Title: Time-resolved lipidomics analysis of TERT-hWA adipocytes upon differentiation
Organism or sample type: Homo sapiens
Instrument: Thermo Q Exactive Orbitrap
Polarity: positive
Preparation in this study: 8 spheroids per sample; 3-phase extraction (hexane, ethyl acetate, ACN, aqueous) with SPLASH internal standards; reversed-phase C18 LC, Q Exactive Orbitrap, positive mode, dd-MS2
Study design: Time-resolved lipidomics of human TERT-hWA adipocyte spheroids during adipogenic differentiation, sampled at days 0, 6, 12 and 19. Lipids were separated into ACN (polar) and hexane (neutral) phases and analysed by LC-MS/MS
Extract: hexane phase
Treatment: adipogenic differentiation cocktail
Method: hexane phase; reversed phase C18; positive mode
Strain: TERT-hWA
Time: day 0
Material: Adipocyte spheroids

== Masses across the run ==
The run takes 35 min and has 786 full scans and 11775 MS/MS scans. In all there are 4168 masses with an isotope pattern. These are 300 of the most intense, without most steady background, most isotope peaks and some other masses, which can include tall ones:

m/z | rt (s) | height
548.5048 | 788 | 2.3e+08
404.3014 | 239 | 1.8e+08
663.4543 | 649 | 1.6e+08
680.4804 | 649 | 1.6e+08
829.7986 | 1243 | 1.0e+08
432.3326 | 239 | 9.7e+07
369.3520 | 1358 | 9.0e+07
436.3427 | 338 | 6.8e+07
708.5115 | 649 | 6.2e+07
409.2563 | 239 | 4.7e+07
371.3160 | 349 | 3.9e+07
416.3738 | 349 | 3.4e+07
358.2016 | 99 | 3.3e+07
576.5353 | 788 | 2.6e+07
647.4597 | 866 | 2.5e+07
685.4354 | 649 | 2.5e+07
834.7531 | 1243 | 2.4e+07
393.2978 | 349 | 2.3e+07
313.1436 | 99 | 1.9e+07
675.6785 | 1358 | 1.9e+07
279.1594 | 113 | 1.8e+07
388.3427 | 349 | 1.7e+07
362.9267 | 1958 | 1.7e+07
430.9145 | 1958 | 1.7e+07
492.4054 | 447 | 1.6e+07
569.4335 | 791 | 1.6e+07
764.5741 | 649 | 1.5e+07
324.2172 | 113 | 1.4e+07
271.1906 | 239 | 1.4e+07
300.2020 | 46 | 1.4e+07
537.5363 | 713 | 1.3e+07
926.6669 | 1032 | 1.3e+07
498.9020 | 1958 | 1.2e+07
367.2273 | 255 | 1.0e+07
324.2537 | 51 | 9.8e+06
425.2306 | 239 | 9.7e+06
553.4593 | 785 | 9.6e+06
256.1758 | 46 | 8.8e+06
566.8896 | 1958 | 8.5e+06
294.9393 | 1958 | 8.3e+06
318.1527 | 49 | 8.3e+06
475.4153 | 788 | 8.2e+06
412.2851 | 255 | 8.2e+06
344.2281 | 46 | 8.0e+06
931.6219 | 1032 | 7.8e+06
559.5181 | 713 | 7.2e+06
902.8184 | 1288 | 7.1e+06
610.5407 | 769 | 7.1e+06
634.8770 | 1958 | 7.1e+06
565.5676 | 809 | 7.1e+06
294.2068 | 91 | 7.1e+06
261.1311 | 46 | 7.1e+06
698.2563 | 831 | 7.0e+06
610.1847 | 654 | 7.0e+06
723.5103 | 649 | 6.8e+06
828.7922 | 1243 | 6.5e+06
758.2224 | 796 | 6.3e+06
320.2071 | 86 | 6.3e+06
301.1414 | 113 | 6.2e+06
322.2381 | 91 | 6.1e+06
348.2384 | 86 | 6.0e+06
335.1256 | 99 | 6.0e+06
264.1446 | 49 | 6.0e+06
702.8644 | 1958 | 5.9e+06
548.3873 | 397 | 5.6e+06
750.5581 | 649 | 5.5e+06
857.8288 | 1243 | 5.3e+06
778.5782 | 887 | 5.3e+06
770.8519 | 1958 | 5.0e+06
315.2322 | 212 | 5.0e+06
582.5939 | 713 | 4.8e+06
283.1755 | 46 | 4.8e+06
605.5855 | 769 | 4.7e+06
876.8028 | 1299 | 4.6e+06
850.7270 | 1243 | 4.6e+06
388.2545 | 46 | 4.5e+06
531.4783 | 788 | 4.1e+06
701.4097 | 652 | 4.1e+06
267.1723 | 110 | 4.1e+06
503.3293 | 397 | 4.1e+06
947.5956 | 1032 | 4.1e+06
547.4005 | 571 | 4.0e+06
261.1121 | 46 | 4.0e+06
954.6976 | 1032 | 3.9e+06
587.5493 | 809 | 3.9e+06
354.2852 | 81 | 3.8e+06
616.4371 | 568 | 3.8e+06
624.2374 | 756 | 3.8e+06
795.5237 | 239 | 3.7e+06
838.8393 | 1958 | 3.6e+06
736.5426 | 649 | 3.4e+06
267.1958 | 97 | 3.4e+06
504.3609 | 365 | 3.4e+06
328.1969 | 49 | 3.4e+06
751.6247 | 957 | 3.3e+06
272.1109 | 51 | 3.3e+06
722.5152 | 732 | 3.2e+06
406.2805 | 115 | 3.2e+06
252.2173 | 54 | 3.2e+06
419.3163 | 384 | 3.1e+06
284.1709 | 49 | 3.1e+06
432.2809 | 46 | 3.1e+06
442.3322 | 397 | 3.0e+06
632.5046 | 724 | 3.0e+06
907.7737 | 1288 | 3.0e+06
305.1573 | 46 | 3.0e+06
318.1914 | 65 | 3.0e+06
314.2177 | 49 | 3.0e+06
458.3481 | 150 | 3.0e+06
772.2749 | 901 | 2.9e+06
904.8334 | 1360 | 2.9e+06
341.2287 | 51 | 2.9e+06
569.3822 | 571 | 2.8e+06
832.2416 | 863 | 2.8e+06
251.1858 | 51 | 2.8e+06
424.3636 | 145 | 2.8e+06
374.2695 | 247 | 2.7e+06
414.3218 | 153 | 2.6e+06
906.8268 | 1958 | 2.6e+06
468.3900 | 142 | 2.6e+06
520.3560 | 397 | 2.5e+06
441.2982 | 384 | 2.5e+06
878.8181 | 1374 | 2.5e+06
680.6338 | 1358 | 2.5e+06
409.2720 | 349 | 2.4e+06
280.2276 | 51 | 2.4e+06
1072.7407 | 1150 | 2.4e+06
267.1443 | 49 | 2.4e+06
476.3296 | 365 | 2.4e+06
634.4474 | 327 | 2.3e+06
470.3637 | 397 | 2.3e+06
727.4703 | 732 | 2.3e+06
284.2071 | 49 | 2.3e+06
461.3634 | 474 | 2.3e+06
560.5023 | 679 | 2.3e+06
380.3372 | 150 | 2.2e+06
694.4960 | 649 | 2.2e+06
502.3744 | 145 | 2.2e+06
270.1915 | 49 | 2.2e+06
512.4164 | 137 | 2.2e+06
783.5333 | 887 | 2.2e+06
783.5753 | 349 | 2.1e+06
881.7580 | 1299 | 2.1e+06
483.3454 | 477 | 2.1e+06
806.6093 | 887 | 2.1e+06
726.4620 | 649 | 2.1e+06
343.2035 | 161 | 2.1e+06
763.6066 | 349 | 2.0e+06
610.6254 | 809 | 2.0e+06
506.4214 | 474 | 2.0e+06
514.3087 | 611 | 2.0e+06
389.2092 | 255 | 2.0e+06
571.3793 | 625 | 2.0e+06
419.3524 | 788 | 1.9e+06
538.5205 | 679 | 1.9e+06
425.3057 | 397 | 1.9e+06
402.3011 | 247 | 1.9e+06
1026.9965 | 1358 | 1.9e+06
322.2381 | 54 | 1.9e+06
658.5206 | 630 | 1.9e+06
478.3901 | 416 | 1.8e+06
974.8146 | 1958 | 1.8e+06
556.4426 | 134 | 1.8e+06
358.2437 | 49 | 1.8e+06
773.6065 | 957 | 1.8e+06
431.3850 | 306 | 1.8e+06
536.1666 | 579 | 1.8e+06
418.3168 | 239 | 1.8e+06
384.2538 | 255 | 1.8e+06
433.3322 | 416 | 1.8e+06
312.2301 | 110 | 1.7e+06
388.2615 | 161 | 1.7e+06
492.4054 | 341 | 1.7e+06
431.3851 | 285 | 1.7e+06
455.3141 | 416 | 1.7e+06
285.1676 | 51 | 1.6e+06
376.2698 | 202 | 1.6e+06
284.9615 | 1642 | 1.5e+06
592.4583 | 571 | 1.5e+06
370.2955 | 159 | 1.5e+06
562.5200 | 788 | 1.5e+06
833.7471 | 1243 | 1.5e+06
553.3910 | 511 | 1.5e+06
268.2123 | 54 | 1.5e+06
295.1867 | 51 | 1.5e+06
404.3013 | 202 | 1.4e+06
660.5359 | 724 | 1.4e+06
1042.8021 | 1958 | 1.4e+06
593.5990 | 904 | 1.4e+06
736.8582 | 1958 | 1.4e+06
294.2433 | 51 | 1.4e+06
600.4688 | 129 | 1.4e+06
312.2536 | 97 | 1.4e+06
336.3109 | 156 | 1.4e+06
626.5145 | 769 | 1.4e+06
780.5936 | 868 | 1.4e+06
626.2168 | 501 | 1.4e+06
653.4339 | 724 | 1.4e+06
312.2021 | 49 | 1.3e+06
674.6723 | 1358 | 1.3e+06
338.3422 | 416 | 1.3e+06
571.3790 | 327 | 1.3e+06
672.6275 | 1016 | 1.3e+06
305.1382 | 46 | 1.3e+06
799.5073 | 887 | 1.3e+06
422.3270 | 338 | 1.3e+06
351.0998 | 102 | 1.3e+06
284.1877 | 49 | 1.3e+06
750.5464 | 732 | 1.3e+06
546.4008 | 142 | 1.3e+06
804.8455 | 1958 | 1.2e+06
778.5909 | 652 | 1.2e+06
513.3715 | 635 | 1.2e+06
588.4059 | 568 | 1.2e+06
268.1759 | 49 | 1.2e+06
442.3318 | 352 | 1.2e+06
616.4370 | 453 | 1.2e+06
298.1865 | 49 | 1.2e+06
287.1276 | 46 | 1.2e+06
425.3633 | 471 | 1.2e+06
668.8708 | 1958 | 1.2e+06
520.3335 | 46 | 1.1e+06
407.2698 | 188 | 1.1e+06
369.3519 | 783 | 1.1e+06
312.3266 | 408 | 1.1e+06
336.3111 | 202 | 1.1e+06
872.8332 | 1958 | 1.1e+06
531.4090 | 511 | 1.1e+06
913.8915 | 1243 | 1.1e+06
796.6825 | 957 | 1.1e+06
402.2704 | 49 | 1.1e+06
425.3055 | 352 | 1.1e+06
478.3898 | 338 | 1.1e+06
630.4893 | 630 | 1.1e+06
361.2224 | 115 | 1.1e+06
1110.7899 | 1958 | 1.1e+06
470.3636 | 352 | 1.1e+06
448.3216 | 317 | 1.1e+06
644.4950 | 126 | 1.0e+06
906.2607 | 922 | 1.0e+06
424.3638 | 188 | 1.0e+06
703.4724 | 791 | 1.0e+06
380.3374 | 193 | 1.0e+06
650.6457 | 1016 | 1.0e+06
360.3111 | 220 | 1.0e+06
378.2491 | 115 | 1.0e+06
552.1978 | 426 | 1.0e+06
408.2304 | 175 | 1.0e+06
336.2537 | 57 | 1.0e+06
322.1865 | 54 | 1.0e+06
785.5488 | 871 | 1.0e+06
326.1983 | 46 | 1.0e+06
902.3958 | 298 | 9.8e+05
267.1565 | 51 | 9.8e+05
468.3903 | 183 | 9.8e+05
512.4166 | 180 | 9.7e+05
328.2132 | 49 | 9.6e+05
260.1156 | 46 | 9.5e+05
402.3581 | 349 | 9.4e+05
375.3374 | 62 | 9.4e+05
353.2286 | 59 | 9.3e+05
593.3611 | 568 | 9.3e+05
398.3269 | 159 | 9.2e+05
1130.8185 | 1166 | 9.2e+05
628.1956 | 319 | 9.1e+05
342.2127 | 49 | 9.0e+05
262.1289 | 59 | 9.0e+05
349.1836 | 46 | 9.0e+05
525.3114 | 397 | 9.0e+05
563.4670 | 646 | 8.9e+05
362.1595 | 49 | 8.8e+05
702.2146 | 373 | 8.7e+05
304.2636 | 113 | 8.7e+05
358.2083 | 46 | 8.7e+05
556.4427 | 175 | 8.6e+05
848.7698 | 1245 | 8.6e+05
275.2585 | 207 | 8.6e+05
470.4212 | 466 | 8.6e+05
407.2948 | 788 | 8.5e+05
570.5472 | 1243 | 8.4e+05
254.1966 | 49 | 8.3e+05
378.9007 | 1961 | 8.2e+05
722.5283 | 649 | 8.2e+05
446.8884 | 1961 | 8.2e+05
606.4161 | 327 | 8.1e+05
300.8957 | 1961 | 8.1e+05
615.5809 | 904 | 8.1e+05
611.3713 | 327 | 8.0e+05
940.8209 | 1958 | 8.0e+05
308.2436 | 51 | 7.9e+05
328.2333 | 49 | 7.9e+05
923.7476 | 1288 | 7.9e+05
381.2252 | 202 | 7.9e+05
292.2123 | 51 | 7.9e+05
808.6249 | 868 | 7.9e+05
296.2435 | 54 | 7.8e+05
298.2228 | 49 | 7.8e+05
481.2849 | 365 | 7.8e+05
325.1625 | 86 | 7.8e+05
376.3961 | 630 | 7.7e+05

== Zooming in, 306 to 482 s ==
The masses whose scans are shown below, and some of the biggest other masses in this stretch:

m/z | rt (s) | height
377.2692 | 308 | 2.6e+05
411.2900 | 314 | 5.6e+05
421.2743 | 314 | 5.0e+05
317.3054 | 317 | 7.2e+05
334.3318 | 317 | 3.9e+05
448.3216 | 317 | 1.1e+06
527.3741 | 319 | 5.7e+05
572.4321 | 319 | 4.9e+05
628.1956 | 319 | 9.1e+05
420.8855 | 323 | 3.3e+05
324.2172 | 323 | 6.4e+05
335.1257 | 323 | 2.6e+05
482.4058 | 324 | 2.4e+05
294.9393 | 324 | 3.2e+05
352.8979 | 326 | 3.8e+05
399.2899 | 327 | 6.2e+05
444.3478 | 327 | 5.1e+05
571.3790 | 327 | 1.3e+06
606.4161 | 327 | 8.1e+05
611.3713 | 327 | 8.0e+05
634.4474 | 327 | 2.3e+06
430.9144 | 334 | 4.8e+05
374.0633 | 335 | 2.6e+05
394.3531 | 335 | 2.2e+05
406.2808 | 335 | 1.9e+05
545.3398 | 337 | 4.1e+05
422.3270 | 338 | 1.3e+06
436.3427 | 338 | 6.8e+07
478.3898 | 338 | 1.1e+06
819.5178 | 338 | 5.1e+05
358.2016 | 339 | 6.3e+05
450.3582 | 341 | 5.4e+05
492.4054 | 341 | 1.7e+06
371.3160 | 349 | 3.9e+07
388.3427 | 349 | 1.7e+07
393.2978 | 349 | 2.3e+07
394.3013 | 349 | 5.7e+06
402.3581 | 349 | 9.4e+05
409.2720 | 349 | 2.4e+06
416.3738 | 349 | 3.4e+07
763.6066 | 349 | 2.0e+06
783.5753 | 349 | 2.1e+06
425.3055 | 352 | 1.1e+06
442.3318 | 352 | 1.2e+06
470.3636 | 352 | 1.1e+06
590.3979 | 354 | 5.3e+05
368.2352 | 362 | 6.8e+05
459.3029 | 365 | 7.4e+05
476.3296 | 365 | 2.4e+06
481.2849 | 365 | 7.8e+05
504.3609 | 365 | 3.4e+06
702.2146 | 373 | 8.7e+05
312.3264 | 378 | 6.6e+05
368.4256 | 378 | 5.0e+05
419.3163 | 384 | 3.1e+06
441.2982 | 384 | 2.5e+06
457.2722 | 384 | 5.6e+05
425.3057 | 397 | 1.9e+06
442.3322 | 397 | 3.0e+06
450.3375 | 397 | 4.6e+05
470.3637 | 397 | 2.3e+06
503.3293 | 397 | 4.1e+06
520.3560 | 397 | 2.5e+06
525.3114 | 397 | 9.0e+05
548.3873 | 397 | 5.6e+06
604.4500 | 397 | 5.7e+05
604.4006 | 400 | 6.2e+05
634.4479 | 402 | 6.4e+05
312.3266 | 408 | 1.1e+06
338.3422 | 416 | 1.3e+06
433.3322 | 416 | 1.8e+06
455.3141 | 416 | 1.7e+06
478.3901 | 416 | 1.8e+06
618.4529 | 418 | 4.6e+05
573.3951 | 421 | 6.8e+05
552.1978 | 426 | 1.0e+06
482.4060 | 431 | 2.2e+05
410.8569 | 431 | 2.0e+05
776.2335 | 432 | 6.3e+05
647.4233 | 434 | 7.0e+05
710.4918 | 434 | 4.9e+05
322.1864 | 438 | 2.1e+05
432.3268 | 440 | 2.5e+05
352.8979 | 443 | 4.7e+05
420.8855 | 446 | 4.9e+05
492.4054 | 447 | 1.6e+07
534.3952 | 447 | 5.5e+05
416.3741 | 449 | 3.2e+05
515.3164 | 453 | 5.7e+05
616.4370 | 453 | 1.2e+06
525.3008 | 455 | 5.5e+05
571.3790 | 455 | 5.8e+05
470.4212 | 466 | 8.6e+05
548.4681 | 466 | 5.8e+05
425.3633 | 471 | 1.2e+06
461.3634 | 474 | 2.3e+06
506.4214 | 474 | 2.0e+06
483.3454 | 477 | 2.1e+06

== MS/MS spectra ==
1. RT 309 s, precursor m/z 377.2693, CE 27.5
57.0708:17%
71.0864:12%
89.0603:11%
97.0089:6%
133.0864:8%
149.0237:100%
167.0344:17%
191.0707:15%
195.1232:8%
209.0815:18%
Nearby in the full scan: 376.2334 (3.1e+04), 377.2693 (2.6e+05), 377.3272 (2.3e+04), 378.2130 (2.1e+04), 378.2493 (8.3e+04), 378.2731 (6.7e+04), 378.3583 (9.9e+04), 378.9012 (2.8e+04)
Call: C23H37O4+; most likely C23H36O4 as [M+H]+. No structure assigned. Likely class: Benzene and substituted derivatives.
Structure candidates for C23H36O4 [M+H]+, most likely first:
  2-O-dodecyl 1-O-propyl benzene-1,2-dicarboxylate, CCCCCCCCCCCCOC(=O)c1ccccc1C(=O)OCCC 0.11
  CCCCCCCCCCCCOC(=O)c1ccc(C(=O)OCCC)cc1 (in silico) 0.05
  none of these 0.84
Annotated peaks:
  m/z 209.0815 C11H13O4+ loss of C12H24
  m/z 191.0707 C11H11O3+ loss of C12H26O
  m/z 167.0344 C8H7O4+
  m/z 149.0237 C8H5O3+
  m/z 71.0864 C5H11+
  m/z 57.0708 C4H9+

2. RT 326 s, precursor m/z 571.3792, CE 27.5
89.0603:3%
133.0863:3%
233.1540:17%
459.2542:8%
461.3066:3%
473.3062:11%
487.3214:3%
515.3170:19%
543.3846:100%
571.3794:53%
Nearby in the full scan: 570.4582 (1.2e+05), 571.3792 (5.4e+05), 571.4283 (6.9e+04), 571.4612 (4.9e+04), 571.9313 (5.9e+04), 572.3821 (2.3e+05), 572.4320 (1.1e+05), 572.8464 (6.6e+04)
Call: Precursor ion composition C38H51O4+; no structure assigned.
Annotated peaks:
  m/z 571.3794 C38H51O4+ (precursor)
  m/z 543.3846 C37H51O3+ loss of CO
  m/z 515.3170 C34H43O4+ loss of C4H8
  m/z 473.3062 C32H41O3+ loss of C6H10O
  m/z 459.2542 C30H35O4+ loss of C8H16
  m/z 233.1540 C15H21O2+

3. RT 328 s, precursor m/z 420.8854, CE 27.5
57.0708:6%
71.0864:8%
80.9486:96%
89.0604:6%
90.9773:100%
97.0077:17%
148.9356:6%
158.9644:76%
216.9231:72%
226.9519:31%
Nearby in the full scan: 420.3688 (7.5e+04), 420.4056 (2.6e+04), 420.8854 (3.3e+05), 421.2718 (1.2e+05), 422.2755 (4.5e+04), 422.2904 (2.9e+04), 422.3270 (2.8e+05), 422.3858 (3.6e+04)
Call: Likely inorganic or metal-containing ion.

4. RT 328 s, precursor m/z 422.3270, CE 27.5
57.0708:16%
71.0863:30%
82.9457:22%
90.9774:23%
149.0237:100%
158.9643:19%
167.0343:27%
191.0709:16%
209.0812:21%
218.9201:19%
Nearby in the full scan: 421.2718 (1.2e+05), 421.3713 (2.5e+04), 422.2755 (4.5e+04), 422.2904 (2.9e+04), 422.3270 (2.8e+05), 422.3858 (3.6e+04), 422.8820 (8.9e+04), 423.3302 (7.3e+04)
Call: C25H44NO4+; most likely C25H40O4 as [M+NH4]+. No structure assigned. Likely class: Benzene and substituted derivatives.
Structure candidates for C25H40O4 [M+NH4]+, most likely first:
  3-O-nonyl 1-O-octyl benzene-1,3-dicarboxylate, CCCCCCCCCOC(=O)c1cccc(C(=O)OCCCCCCCC)c1 0.04
  1-O-propyl 3-O-tetradecyl benzene-1,3-dicarboxylate, CCCCCCCCCCCCCCOC(=O)c1cccc(C(=O)OCCC)c1 0.04
  1-O-propyl 4-O-tetradecyl benzene-1,4-dicarboxylate, CCCCCCCCCCCCCCOC(=O)c1ccc(C(=O)OCCC)cc1 0.04
  none of these 0.88
Annotated peaks:
  m/z 209.0812 C11H13O4+
  m/z 191.0709 C11H11O3+
  m/z 167.0343 C8H7O4+
  m/z 149.0237 C8H5O3+
  m/z 71.0863 C5H11+
  m/z 57.0708 C4H9+

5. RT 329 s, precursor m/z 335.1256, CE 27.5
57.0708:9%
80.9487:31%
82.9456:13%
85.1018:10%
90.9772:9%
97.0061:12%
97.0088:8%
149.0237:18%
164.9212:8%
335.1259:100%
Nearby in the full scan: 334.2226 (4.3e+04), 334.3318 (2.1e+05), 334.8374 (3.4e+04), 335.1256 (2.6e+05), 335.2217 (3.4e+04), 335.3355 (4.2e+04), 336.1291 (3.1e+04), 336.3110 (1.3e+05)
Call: Ion formula C19H20NaO4+; adduct and structure open. Another ion of the same compound would help confirm this.

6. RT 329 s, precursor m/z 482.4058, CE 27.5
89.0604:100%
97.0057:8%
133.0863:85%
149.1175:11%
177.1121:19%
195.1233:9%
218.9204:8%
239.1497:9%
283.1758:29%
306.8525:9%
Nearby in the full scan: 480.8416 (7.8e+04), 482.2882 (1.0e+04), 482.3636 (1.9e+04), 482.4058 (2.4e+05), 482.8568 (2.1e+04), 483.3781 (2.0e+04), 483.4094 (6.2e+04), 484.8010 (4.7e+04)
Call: C25H56NO7+; most likely C25H52O7 as [M+NH4]+. No structure assigned.
Structure candidates for C25H52O7 [M+NH4]+, most likely first:
  CCCCCCCCCCCCCOCCOCCOCCOCCOCCOCCO 0.27
  CCCCCCCCCCCC(C)OCCOCCOCCOCCOCCOCCO (in silico) 0.08
  none of these 0.65
Annotated peaks:
  m/z 283.1758 C12H27O7+ loss of C13H29N
  m/z 239.1497 C10H23O6+
  m/z 195.1233 C8H19O5+
  m/z 149.1175 C7H17O3+

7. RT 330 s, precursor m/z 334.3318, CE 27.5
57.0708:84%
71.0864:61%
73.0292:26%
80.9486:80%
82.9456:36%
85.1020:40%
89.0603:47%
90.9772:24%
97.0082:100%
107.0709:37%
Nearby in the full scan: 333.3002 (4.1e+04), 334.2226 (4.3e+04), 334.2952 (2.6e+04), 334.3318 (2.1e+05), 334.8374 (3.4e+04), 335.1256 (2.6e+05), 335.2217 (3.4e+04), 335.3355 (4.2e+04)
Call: Ion formula C19H44NO3+; adduct and structure open. Another ion of the same compound would help confirm this.

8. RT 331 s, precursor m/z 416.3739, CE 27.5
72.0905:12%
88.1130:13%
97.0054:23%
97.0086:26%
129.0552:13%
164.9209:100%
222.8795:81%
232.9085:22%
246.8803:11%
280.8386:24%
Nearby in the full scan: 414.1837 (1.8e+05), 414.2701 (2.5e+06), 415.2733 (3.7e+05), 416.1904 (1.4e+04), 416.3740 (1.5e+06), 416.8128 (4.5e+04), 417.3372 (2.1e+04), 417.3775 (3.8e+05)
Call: Tentative composition C24H50NO4+. A better scan would help confirm this. Some main peaks are unassigned, so the spectrum may be mixed.

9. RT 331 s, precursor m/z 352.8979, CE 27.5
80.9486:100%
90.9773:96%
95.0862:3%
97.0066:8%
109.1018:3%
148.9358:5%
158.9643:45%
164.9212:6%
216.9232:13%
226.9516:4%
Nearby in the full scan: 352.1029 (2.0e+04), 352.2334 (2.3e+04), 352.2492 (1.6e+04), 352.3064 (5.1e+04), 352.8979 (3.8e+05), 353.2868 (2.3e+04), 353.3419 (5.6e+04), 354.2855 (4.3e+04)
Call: Likely inorganic or metal-containing ion.

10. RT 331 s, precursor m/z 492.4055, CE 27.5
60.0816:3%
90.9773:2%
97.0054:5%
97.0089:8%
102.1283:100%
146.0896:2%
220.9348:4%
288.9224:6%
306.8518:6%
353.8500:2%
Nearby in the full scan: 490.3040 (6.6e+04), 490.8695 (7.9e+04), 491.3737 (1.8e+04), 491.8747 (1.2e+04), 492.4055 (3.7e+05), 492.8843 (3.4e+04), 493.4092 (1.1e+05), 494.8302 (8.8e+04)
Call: Tentative composition C30H54NO4+.
Annotated peaks:
  m/z 102.1283 C6H16N+

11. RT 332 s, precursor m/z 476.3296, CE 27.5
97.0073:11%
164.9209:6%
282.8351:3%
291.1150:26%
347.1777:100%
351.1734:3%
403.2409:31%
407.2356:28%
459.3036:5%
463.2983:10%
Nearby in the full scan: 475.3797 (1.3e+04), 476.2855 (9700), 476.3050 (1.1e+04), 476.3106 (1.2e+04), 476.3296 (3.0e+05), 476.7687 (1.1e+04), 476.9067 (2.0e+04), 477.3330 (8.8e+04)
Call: Tentatively bis(2,4-ditert-butylphenyl) hydrogen phosphite, CC(C)(C)c1ccc(OP(O)Oc2ccc(C(C)(C)C)cc2C(C)(C)C)c(C(C)(C)C)c1 (C28H43O3P, [M+NH4]+).
Structure candidates for C28H43O3P [M+NH4]+, most likely first:
  bis(2,4-ditert-butylphenyl) hydrogen phosphite, CC(C)(C)c1ccc(OP(O)Oc2ccc(C(C)(C)C)cc2C(C)(C)C)c(C(C)(C)C)c1 0.56
  none of these 0.44
Annotated peaks:
  m/z 459.3036 C28H44O3P+ loss of NH3
  m/z 403.2409 C24H36O3P+ loss of C4H11N
  m/z 347.1777 C20H28O3P+ loss of C8H19N
  m/z 291.1150 C16H20O3P+ loss of C12H27N

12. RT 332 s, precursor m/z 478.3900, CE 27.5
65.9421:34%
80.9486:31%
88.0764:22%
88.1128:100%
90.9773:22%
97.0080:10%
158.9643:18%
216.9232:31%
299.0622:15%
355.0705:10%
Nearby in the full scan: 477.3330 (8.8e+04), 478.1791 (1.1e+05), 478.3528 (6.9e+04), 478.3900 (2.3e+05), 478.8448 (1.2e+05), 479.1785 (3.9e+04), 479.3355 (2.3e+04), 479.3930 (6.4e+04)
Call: Tentative composition C29H52NO4+. A better scan would help confirm this. Some main peaks are unassigned, so the spectrum may be mixed. The spectrum may be mixed.

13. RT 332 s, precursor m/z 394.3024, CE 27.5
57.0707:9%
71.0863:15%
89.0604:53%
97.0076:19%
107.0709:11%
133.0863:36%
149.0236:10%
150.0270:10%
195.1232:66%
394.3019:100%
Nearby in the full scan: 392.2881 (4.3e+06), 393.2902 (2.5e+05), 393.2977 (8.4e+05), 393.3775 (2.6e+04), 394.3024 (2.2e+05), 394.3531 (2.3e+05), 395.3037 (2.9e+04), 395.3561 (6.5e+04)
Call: Small ions: 133.0863 C6H13O3+, 107.0709 C4H11O3+, 89.0604 C4H9O2+. Often a marker: 133.0863 (polyethylene glycol unit), 89.0604 (polyethylene glycol unit); isomers are possible. Formula: undetermined. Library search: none. The spectrum may be mixed.

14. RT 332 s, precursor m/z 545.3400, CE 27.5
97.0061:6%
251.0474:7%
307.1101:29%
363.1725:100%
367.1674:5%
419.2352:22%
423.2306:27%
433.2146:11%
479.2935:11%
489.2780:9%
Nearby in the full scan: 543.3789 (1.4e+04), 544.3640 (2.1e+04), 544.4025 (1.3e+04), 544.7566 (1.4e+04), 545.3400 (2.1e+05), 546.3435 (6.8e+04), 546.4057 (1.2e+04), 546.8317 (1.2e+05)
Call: Formula candidates: C32H50O5P+, score 0.89. Top candidate: [M+H]+ of C32H49O5P. Under C32H50O5P+: fragment formulas: 489.2780 C28H42O5P+, 479.2935 C27H44O5P+, 433.2146 C24H34O5P+, 423.2306 C23H36O5P+, 419.2352 C24H36O4P+, 367.1674 C19H28O5P+, 363.1725 C20H28O4P+, 307.1101 C16H20O4P+, 251.0474 C12H12O4P+, 97.0061 CH6O3P+. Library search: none.

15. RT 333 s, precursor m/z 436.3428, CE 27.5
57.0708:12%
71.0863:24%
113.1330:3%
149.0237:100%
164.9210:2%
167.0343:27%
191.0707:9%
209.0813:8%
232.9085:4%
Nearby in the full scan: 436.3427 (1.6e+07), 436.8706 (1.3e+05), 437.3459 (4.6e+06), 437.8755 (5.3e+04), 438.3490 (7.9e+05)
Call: C26H46NO4+; most likely C26H42O4 as [M+NH4]+. No structure assigned.
Structure candidates for C26H42O4 [M+NH4]+, most likely first:
  Dinonyl phthalate, CCCCCCCCCOC(=O)c1ccccc1C(=O)OCCCCCCCCC 0.11
  Octyl decyl phthalate, CCCCCCCCCCOC(=O)c1ccccc1C(=O)OCCCCCCCC 0.05
  1-O-heptyl 2-O-undecyl benzene-1,2-dicarboxylate, CCCCCCCCCCCOC(=O)c1ccccc1C(=O)OCCCCCCC 0.04
  bis(2-ethylheptyl) benzene-1,2-dicarboxylate, CCCCCC(CC)COC(=O)c1ccccc1C(=O)OCC(CC)CCCCC 0.03
  none of these 0.77
Annotated peaks:
  m/z 209.0813 C11H13O4+
  m/z 191.0707 C11H11O3+
  m/z 167.0343 C8H7O4+
  m/z 149.0237 C8H5O3+
  m/z 71.0863 C5H11+
  m/z 57.0708 C4H9+

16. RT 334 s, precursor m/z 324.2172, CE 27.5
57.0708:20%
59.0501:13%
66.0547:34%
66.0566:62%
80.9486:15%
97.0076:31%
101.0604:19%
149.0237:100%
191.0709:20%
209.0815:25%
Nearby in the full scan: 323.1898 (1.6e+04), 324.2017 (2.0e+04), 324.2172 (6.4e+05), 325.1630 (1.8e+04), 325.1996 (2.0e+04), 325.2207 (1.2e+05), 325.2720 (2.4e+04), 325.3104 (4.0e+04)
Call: Tentative composition C18H30NO4+.
Structure candidates for C18H26O4 [M+NH4]+, most likely first:
  4-O-heptyl 1-O-propyl benzene-1,4-dicarboxylate, CCCCCCCOC(=O)c1ccc(C(=O)OCCC)cc1 0.07
  CCCOC(=O)c1ccccc1C(=O)OC(C(C)C)C(C)C 0.04
  none of these 0.89
Annotated peaks:
  m/z 209.0815 C11H13O4+ loss of C7H17N
  m/z 149.0237 C8H5O3+
  m/z 101.0604 C5H9O2+
  m/z 59.0501 C3H7O+
  m/z 57.0708 C4H9+

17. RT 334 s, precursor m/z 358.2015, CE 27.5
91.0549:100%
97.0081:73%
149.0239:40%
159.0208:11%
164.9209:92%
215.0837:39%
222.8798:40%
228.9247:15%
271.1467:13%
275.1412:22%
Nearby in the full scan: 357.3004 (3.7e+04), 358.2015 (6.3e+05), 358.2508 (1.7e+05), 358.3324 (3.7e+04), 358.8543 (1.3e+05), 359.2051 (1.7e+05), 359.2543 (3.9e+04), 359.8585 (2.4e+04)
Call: Tentative composition C21H28NO4+. A better scan would help confirm this. Some main peaks are unassigned, so the spectrum may be mixed.

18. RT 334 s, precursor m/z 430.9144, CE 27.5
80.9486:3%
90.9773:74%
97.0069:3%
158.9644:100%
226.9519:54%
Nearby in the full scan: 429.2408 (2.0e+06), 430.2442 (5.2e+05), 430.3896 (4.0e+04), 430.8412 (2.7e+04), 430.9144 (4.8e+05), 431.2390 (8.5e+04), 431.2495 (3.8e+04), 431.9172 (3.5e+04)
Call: Likely salt cluster ion.

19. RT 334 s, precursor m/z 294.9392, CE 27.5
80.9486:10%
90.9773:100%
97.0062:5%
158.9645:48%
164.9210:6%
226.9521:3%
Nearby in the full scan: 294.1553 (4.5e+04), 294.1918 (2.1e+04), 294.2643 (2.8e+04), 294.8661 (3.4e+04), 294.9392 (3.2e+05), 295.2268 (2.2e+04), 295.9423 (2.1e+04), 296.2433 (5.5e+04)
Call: Likely salt cluster ion.

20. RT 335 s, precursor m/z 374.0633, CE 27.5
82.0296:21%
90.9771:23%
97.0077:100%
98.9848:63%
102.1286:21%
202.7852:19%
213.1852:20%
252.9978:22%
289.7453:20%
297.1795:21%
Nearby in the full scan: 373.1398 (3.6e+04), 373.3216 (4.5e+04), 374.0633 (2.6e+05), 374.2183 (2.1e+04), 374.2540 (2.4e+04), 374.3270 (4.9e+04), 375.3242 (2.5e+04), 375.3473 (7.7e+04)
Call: Likely inorganic or metal-containing ion. A better scan would help confirm this.

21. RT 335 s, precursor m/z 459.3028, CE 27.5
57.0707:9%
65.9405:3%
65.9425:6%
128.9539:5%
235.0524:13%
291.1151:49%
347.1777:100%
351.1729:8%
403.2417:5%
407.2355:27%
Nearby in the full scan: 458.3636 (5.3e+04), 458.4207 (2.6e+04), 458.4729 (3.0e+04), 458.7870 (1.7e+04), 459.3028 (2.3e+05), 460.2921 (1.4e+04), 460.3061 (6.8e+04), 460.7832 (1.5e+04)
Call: Elutes with scan 11, and together they fit one molecule, C28H43O3P, as [M+NH4]+ there and [M+H]+ here. Tentatively bis(2,4-ditert-butylphenyl) hydrogen phosphite, CC(C)(C)c1ccc(OP(O)Oc2ccc(C(C)(C)C)cc2C(C)(C)C)c(C(C)(C)C)c1 (C28H43O3P, [M+H]+). Likely class: Benzene and substituted derivatives.
Structure candidates for C28H43O3P [M+H]+, most likely first:
  bis(2,4-ditert-butylphenyl) hydrogen phosphite, CC(C)(C)c1ccc(OP(O)Oc2ccc(C(C)(C)C)cc2C(C)(C)C)c(C(C)(C)C)c1 0.60
  none of these 0.40
Annotated peaks:
  m/z 403.2417 C24H36O3P+ loss of C4H8
  m/z 347.1777 C20H28O3P+ loss of C8H16
  m/z 291.1151 C16H20O3P+ loss of C12H24
  m/z 235.0524 C12H12O3P+
  m/z 57.0707 C4H9+

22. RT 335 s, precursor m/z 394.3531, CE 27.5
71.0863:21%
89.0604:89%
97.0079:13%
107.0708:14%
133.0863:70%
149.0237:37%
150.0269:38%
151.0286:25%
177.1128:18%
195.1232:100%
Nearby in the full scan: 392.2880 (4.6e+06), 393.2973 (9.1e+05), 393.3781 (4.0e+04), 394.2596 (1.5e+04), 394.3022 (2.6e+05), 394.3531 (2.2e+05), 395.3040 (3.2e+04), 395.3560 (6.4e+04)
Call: C21H48NO5+; most likely C21H44O5 as [M+NH4]+. No structure assigned. The spectrum may be mixed.
Structure candidates for C21H44O5 [M+NH4]+, most likely first:
  2-[2-[2-(2-tridecoxyethoxy)ethoxy]ethoxy]ethanol, CCCCCCCCCCCCCOCCOCCOCCOCCO 0.23
  CCCCCCCCCCCC(C)OCCOCCOCCOCCO (in silico) 0.04
  none of these 0.73
Annotated peaks:
  m/z 195.1232 C8H19O5+ loss of C13H29N
  m/z 107.0708 C4H11O3+
  m/z 71.0863 C5H11+

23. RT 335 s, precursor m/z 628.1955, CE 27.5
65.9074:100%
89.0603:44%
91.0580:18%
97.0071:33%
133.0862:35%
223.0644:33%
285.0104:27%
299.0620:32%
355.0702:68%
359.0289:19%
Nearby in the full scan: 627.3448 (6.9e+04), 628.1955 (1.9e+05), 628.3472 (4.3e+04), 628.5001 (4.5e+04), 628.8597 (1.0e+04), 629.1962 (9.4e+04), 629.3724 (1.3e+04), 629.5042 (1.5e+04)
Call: Likely siloxane background ion. A better scan would help confirm this.

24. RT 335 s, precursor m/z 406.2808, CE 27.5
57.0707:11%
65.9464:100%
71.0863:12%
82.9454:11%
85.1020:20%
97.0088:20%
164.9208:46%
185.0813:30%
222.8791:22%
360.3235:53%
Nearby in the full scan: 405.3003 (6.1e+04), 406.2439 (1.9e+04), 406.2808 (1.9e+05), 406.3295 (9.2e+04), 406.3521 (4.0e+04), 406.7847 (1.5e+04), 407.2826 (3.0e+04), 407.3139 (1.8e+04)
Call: Tentative composition C20H40NO7+. The call may need more than this one scan. Some main peaks are unassigned, so the spectrum may be mixed.

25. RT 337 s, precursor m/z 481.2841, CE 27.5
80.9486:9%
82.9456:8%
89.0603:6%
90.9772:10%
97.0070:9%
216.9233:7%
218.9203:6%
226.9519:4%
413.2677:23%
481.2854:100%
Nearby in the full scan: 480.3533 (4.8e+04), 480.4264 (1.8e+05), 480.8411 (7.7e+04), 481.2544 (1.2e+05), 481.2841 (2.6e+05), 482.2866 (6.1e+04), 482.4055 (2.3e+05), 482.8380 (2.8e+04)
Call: Appears at about the same time as scan 11, and together they fit one molecule, C28H43O3P, as [M+NH4]+ there and [M+Na]+ here. That would make the ion C28H43NaO3P+.

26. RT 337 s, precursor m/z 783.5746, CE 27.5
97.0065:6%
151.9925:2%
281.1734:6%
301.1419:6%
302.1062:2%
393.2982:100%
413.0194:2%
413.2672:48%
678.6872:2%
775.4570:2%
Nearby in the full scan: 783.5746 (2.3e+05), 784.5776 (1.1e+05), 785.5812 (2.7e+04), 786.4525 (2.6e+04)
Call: C46H80NaO8+; most likely C46H80O8 as [M+Na]+. No structure assigned. A better scan would help confirm this.
Annotated peaks:
  m/z 413.2672 C24H38NaO4+
  m/z 393.2982 C22H42NaO4+
  m/z 301.1419 C16H22NaO4+
  m/z 281.1734 C14H26NaO4+

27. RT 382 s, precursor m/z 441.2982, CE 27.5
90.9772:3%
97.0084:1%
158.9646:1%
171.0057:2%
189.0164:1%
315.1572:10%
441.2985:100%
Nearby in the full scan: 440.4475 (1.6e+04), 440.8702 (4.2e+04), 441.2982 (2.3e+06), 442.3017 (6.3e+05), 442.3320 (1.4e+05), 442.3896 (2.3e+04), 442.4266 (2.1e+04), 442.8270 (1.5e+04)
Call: [M+Na]+ of C26H42O4; probably Diisononyl phthalate, CC(C)CCCCCCOC(=O)c1ccccc1C(=O)OCCCCCCC(C)C or a near isomer.
Annotated peaks:
  m/z 441.2985 C26H42NaO4+ (precursor)
  m/z 315.1572 C17H24NaO4+ loss of C9H18
  m/z 189.0164 C8H6NaO4+

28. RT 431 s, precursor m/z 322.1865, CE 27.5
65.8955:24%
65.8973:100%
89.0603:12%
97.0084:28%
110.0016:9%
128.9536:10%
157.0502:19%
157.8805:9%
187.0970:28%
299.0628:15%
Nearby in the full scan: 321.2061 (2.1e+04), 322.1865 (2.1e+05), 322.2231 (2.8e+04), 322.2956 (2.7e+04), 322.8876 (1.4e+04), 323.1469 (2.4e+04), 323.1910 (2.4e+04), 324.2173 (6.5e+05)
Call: Small ions: 89.0603 C4H9O2+. Formula: undetermined. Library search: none.

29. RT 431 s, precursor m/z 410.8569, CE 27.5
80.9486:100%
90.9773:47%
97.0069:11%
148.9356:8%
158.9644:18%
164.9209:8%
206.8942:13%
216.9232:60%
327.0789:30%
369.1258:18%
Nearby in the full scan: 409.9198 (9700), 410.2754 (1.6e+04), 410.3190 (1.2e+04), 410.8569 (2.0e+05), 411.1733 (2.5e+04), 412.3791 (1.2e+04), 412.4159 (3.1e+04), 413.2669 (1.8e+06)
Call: Likely inorganic or metal-containing ion.

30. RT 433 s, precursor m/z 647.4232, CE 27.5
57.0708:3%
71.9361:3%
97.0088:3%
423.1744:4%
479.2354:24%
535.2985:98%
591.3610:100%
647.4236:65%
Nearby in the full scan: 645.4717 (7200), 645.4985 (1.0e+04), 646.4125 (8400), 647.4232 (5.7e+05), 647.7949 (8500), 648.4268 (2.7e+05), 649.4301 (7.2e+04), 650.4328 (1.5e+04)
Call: Neutral losses: C4H8 to 591.3610. Formula candidates: C31H59N4O10+, score 0.16. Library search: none.

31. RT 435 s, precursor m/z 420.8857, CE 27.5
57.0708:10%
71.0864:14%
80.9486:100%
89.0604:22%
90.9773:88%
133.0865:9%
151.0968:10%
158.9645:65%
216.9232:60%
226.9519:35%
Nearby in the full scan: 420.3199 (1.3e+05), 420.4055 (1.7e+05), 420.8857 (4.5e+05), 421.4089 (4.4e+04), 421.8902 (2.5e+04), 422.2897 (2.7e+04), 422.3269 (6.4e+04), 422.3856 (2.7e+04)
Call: Likely inorganic or metal-containing ion.

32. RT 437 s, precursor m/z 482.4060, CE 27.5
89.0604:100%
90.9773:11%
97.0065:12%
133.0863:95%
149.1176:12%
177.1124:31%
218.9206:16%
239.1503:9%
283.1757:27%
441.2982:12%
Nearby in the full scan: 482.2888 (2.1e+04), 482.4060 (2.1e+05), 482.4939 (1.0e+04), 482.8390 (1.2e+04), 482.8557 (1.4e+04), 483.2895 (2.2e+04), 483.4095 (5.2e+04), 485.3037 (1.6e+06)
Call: C25H56NO7+; most likely C25H52O7 as [M+NH4]+. No structure assigned. Likely class: Organooxygen compounds.
Structure candidates for C25H52O7 [M+NH4]+, most likely first:
  CCCCCCCCCCCCCOCCOCCOCCOCCOCCOCCO 0.27
  CCCCCCCCCCCC(C)OCCOCCOCCOCCOCCOCCO (in silico) 0.08
  none of these 0.65
Annotated peaks:
  m/z 283.1757 C12H27O7+ loss of C13H29N
  m/z 239.1503 C10H23O6+
  m/z 149.1176 C7H17O3+

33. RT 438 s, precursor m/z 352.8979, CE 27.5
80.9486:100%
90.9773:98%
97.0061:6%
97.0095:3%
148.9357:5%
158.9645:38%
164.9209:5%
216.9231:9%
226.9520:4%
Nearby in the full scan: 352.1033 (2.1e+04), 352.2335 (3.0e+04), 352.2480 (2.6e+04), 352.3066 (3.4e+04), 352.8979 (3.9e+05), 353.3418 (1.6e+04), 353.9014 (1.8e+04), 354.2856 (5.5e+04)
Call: Likely inorganic or metal-containing ion.

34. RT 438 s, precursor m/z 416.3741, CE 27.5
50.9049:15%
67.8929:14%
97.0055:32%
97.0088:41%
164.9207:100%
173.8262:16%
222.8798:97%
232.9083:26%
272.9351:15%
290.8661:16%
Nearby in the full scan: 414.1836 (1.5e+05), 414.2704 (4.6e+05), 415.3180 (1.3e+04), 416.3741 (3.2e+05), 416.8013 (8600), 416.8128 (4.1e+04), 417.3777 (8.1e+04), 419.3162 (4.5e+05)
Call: Tentative composition C24H50NO4+. A better scan would help confirm this. Some main peaks are unassigned, so the spectrum may be mixed.

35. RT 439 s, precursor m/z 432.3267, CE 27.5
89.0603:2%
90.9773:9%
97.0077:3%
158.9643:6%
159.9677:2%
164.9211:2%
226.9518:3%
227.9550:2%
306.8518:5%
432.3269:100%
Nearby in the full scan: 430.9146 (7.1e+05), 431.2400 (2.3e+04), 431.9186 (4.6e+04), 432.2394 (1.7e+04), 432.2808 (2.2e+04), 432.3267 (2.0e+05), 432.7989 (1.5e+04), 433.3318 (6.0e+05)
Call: Small ions: 89.0603 C4H9O2+. Often a marker: 89.0603 (polyethylene glycol unit); isomers are possible. Formula: undetermined. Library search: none.

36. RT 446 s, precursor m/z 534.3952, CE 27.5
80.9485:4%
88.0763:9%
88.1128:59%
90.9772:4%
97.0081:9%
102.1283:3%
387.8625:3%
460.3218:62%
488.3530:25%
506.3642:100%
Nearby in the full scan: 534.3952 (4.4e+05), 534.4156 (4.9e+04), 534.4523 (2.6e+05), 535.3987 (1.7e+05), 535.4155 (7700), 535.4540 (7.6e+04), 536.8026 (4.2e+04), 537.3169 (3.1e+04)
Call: The ion is best explained as C35H52NO3+.
Annotated peaks:
  m/z 506.3642 C33H48NO3+ loss of C2H4
  m/z 488.3530 C33H46NO2+ loss of C2H6O
  m/z 460.3218 C31H42NO2+ loss of C4H10O
  m/z 88.1128 C5H14N+
  m/z 88.0763 C4H10NO+

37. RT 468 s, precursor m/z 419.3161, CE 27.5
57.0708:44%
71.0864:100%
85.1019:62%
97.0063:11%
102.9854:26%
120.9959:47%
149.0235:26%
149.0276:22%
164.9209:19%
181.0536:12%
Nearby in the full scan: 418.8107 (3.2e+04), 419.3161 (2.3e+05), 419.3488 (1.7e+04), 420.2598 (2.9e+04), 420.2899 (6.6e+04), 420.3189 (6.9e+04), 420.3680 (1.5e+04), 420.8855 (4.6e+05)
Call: This mass peaks at the same time as that of scan 27, and the two masses fit one molecule, C26H42O4, as [M+Na]+ there and [M+H]+ here. Tentatively Diisononyl phthalate, CC(C)CCCCCCOC(=O)c1ccccc1C(=O)OCCCCCCC(C)C or a related isomer (C26H42O4, [M+H]+). A better scan would help confirm this.
Annotated peaks:
  m/z 149.0235 C8H5O3+
  m/z 85.1019 C6H13+
  m/z 71.0864 C5H11+
  m/z 57.0708 C4H9+

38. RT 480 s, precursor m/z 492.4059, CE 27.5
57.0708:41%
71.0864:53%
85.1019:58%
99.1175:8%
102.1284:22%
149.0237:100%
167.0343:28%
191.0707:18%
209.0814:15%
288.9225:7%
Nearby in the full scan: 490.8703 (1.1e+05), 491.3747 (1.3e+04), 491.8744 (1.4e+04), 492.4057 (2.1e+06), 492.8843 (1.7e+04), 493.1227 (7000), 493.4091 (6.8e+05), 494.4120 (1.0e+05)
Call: Tentative composition C30H54NO4+.
Annotated peaks:
  m/z 209.0814 C11H13O4+
  m/z 191.0707 C11H11O3+
  m/z 167.0343 C8H7O4+
  m/z 149.0237 C8H5O3+
  m/z 99.1175 C7H15+
  m/z 85.1019 C6H13+
  m/z 71.0864 C5H11+
  m/z 57.0708 C4H9+

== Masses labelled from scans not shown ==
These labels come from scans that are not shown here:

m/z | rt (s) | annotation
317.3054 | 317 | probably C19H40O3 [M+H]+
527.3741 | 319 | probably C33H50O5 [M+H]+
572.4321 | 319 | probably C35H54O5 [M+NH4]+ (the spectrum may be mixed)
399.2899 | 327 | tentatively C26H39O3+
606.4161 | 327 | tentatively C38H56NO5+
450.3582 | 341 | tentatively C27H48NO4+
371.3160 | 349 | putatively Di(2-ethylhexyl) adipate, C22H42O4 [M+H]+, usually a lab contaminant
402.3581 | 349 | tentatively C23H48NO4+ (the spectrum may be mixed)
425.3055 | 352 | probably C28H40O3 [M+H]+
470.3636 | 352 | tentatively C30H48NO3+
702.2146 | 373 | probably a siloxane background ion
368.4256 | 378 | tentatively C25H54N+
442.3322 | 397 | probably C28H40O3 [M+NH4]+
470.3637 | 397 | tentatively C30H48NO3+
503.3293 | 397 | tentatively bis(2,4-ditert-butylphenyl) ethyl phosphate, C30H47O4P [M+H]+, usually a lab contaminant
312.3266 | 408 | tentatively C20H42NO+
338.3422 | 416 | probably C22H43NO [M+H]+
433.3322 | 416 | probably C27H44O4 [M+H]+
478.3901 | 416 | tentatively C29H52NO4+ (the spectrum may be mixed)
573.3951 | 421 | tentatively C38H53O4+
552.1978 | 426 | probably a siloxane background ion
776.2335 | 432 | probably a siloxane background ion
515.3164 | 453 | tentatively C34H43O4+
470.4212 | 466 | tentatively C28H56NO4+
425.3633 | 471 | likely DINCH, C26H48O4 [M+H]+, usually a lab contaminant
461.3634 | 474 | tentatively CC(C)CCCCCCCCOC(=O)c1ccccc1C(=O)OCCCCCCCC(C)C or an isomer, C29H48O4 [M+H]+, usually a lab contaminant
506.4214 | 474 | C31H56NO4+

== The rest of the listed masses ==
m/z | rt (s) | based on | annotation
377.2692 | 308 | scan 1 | probably C23H36O4 [M+H]+
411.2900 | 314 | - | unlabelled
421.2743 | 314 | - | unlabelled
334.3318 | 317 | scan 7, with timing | probably [M+NH4]+ of the molecule that gives 317.3054 (C19H40O3)
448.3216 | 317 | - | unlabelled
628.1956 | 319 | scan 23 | probably a siloxane background ion
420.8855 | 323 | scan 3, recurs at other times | probably an inorganic or metal-containing ion (perhaps background, or a peak's tail)
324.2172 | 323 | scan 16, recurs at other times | tentatively C18H30NO4+ (perhaps background, or a peak's tail)
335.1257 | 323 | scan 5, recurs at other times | probably C19H20NaO4+ (perhaps background, or a peak's tail)
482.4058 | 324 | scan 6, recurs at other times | probably C25H52O7 [M+NH4]+ (perhaps background, or a peak's tail)
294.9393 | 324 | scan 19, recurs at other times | probably a salt cluster ion (perhaps background, or a peak's tail)
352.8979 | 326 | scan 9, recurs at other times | probably an inorganic or metal-containing ion (perhaps background, or a peak's tail)
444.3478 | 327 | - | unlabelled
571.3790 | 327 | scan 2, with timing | probably [M+H-H2O]+ of the molecule that gives 606.4161 (tentatively C38H52O5)
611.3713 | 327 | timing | probably [M+Na]+ of the molecule that gives 606.4161 (tentatively C38H52O5)
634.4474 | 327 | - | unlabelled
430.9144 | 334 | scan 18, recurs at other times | probably a salt cluster ion (perhaps background, or a peak's tail)
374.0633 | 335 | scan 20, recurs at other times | probably an inorganic or metal-containing ion (perhaps background, or a peak's tail)
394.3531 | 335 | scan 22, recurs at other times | probably C21H44O5 [M+NH4]+ (the spectrum may be mixed) (perhaps background, or a peak's tail)
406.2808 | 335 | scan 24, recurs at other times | tentatively C20H40NO7+ (the spectrum may be mixed) (perhaps background, or a peak's tail)
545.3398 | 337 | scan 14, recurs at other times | unlabelled (perhaps background, or a peak's tail)
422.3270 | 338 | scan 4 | probably C25H40O4 [M+NH4]+
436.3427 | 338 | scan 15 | probably C26H42O4 [M+NH4]+
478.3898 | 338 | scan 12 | tentatively C29H52NO4+ (the spectrum may be mixed)
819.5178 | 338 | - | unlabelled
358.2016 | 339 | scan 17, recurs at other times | tentatively C21H28NO4+ (the spectrum may be mixed) (perhaps background, or a peak's tail)
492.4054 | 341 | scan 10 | tentatively C30H54NO4+
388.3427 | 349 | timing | probably [M+NH4]+ of the molecule that gives 371.3160 (putatively Di(2-ethylhexyl) adipate), usually a lab contaminant
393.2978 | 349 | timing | probably [M+Na]+ of the molecule that gives 371.3160 (putatively Di(2-ethylhexyl) adipate), usually a lab contaminant
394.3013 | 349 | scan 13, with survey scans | probably an isotope peak of 393.2978
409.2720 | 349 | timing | probably [M+K]+ of the molecule that gives 371.3160 (putatively Di(2-ethylhexyl) adipate), usually a lab contaminant
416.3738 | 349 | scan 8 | tentatively C24H50NO4+ (the spectrum may be mixed)
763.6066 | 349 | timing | probably [2M+Na]+ of the molecule that gives 371.3160 (putatively Di(2-ethylhexyl) adipate), usually a lab contaminant
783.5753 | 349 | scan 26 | probably C46H80O8 [M+Na]+
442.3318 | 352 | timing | probably [M+NH4]+ of the molecule that gives 425.3055 (C28H40O3)
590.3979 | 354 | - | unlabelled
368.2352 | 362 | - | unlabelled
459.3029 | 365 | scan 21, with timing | probably [M+H]+ of the molecule that gives 476.3296 (C28H43O3P), usually a lab contaminant
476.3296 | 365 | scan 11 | tentatively bis(2,4-ditert-butylphenyl) hydrogen phosphite, C28H43O3P [M+NH4]+, usually a lab contaminant
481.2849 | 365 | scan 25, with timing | probably [M+Na]+ of the molecule that gives 476.3296 (C28H43O3P), usually a lab contaminant
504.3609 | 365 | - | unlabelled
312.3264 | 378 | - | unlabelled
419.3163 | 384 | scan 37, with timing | probably [M+H]+ of the molecule that gives 441.2982 (likely Diisononyl phthalate or an isomer), usually a lab contaminant
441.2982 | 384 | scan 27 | likely Diisononyl phthalate or an isomer, C26H42O4 [M+Na]+, usually a lab contaminant
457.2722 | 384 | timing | probably [M+K]+ of the molecule that gives 441.2982 (likely Diisononyl phthalate or an isomer), usually a lab contaminant
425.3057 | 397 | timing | probably [M+H]+ of the molecule that gives 442.3322 (C28H40O3)
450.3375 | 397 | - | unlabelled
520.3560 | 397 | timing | probably [M+NH4]+ of the molecule that gives 503.3293 (tentatively bis(2,4-ditert-butylphenyl) ethyl phosphate), usually a lab contaminant
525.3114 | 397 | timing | probably [M+Na]+ of the molecule that gives 503.3293 (tentatively bis(2,4-ditert-butylphenyl) ethyl phosphate), usually a lab contaminant
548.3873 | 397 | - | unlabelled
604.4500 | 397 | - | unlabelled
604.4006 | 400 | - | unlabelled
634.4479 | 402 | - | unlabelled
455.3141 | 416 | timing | probably [M+Na]+ of the molecule that gives 433.3322 (C27H44O4)
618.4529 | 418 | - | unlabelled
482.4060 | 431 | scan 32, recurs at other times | probably C25H52O7 [M+NH4]+ (perhaps background, or a peak's tail)
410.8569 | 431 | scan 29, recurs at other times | probably an inorganic or metal-containing ion (perhaps background, or a peak's tail)
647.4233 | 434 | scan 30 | unlabelled
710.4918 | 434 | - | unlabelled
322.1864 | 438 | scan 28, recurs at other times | unlabelled (perhaps background, or a peak's tail)
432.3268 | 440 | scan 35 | unlabelled
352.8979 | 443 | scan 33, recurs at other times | probably an inorganic or metal-containing ion (perhaps background, or a peak's tail)
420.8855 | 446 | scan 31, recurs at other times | probably an inorganic or metal-containing ion (perhaps background, or a peak's tail)
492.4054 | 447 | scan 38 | tentatively C30H54NO4+
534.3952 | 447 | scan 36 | C35H52NO3+
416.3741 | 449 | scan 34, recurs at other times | tentatively C24H50NO4+ (the spectrum may be mixed) (perhaps background, or a peak's tail)
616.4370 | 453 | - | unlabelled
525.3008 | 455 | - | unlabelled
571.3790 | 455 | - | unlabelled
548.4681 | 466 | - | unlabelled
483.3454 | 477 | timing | probably [M+Na]+ of the molecule that gives 461.3634 (C29H48O4), usually a lab contaminant

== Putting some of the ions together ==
- At 317 s, 2 masses probably come from one molecule, C19H40O3: 317.3054 [M+H]+ and 334.3318 [M+NH4]+.
- At 327 s, 3 masses probably come from one molecule, C38H52O5: 606.4161 [M+NH4]+, 611.3713 [M+Na]+ and 571.3790 [M+H-H2O]+.
- At 349 s, 5 masses probably come from one molecule, putatively Di(2-ethylhexyl) adipate (C22H42O4), usually a lab contaminant: 371.3160 [M+H]+, 393.2978 [M+Na]+, 388.3427 [M+NH4]+, 409.2720 [M+K]+ and 763.6066 [2M+Na]+.
- At 352 s, 2 masses probably come from one molecule, C28H40O3: 425.3055 [M+H]+ and 442.3318 [M+NH4]+.
- At 365 s, 3 masses probably come from one molecule, tentatively bis(2,4-ditert-butylphenyl) hydrogen phosphite (C28H43O3P), usually a lab contaminant: 476.3296 [M+NH4]+, 459.3029 [M+H]+ and 481.2849 [M+Na]+.
- At 384 s, 3 masses probably come from one molecule, likely Diisononyl phthalate or an isomer (C26H42O4), usually a lab contaminant: 441.2982 [M+Na]+, 419.3163 [M+H]+ and 457.2722 [M+K]+.
- At 397 s, 3 masses probably come from one molecule, tentatively bis(2,4-ditert-butylphenyl) ethyl phosphate (C30H47O4P), usually a lab contaminant: 503.3293 [M+H]+, 525.3114 [M+Na]+ and 520.3560 [M+NH4]+.
- At 397 s, 2 masses probably come from one molecule, C28H40O3: 442.3322 [M+NH4]+ and 425.3057 [M+H]+.
- At 416 s, 2 masses probably come from one molecule, C27H44O4: 433.3322 [M+H]+ and 455.3141 [M+Na]+.
- At 474 s, 2 masses probably come from one molecule, tentatively CC(C)CCCCCCCCOC(=O)c1ccccc1C(=O)OCCCCCCCC(C)C or an isomer (C29H48O4), usually a lab contaminant: 461.3634 [M+H]+ and 483.3454 [M+Na]+.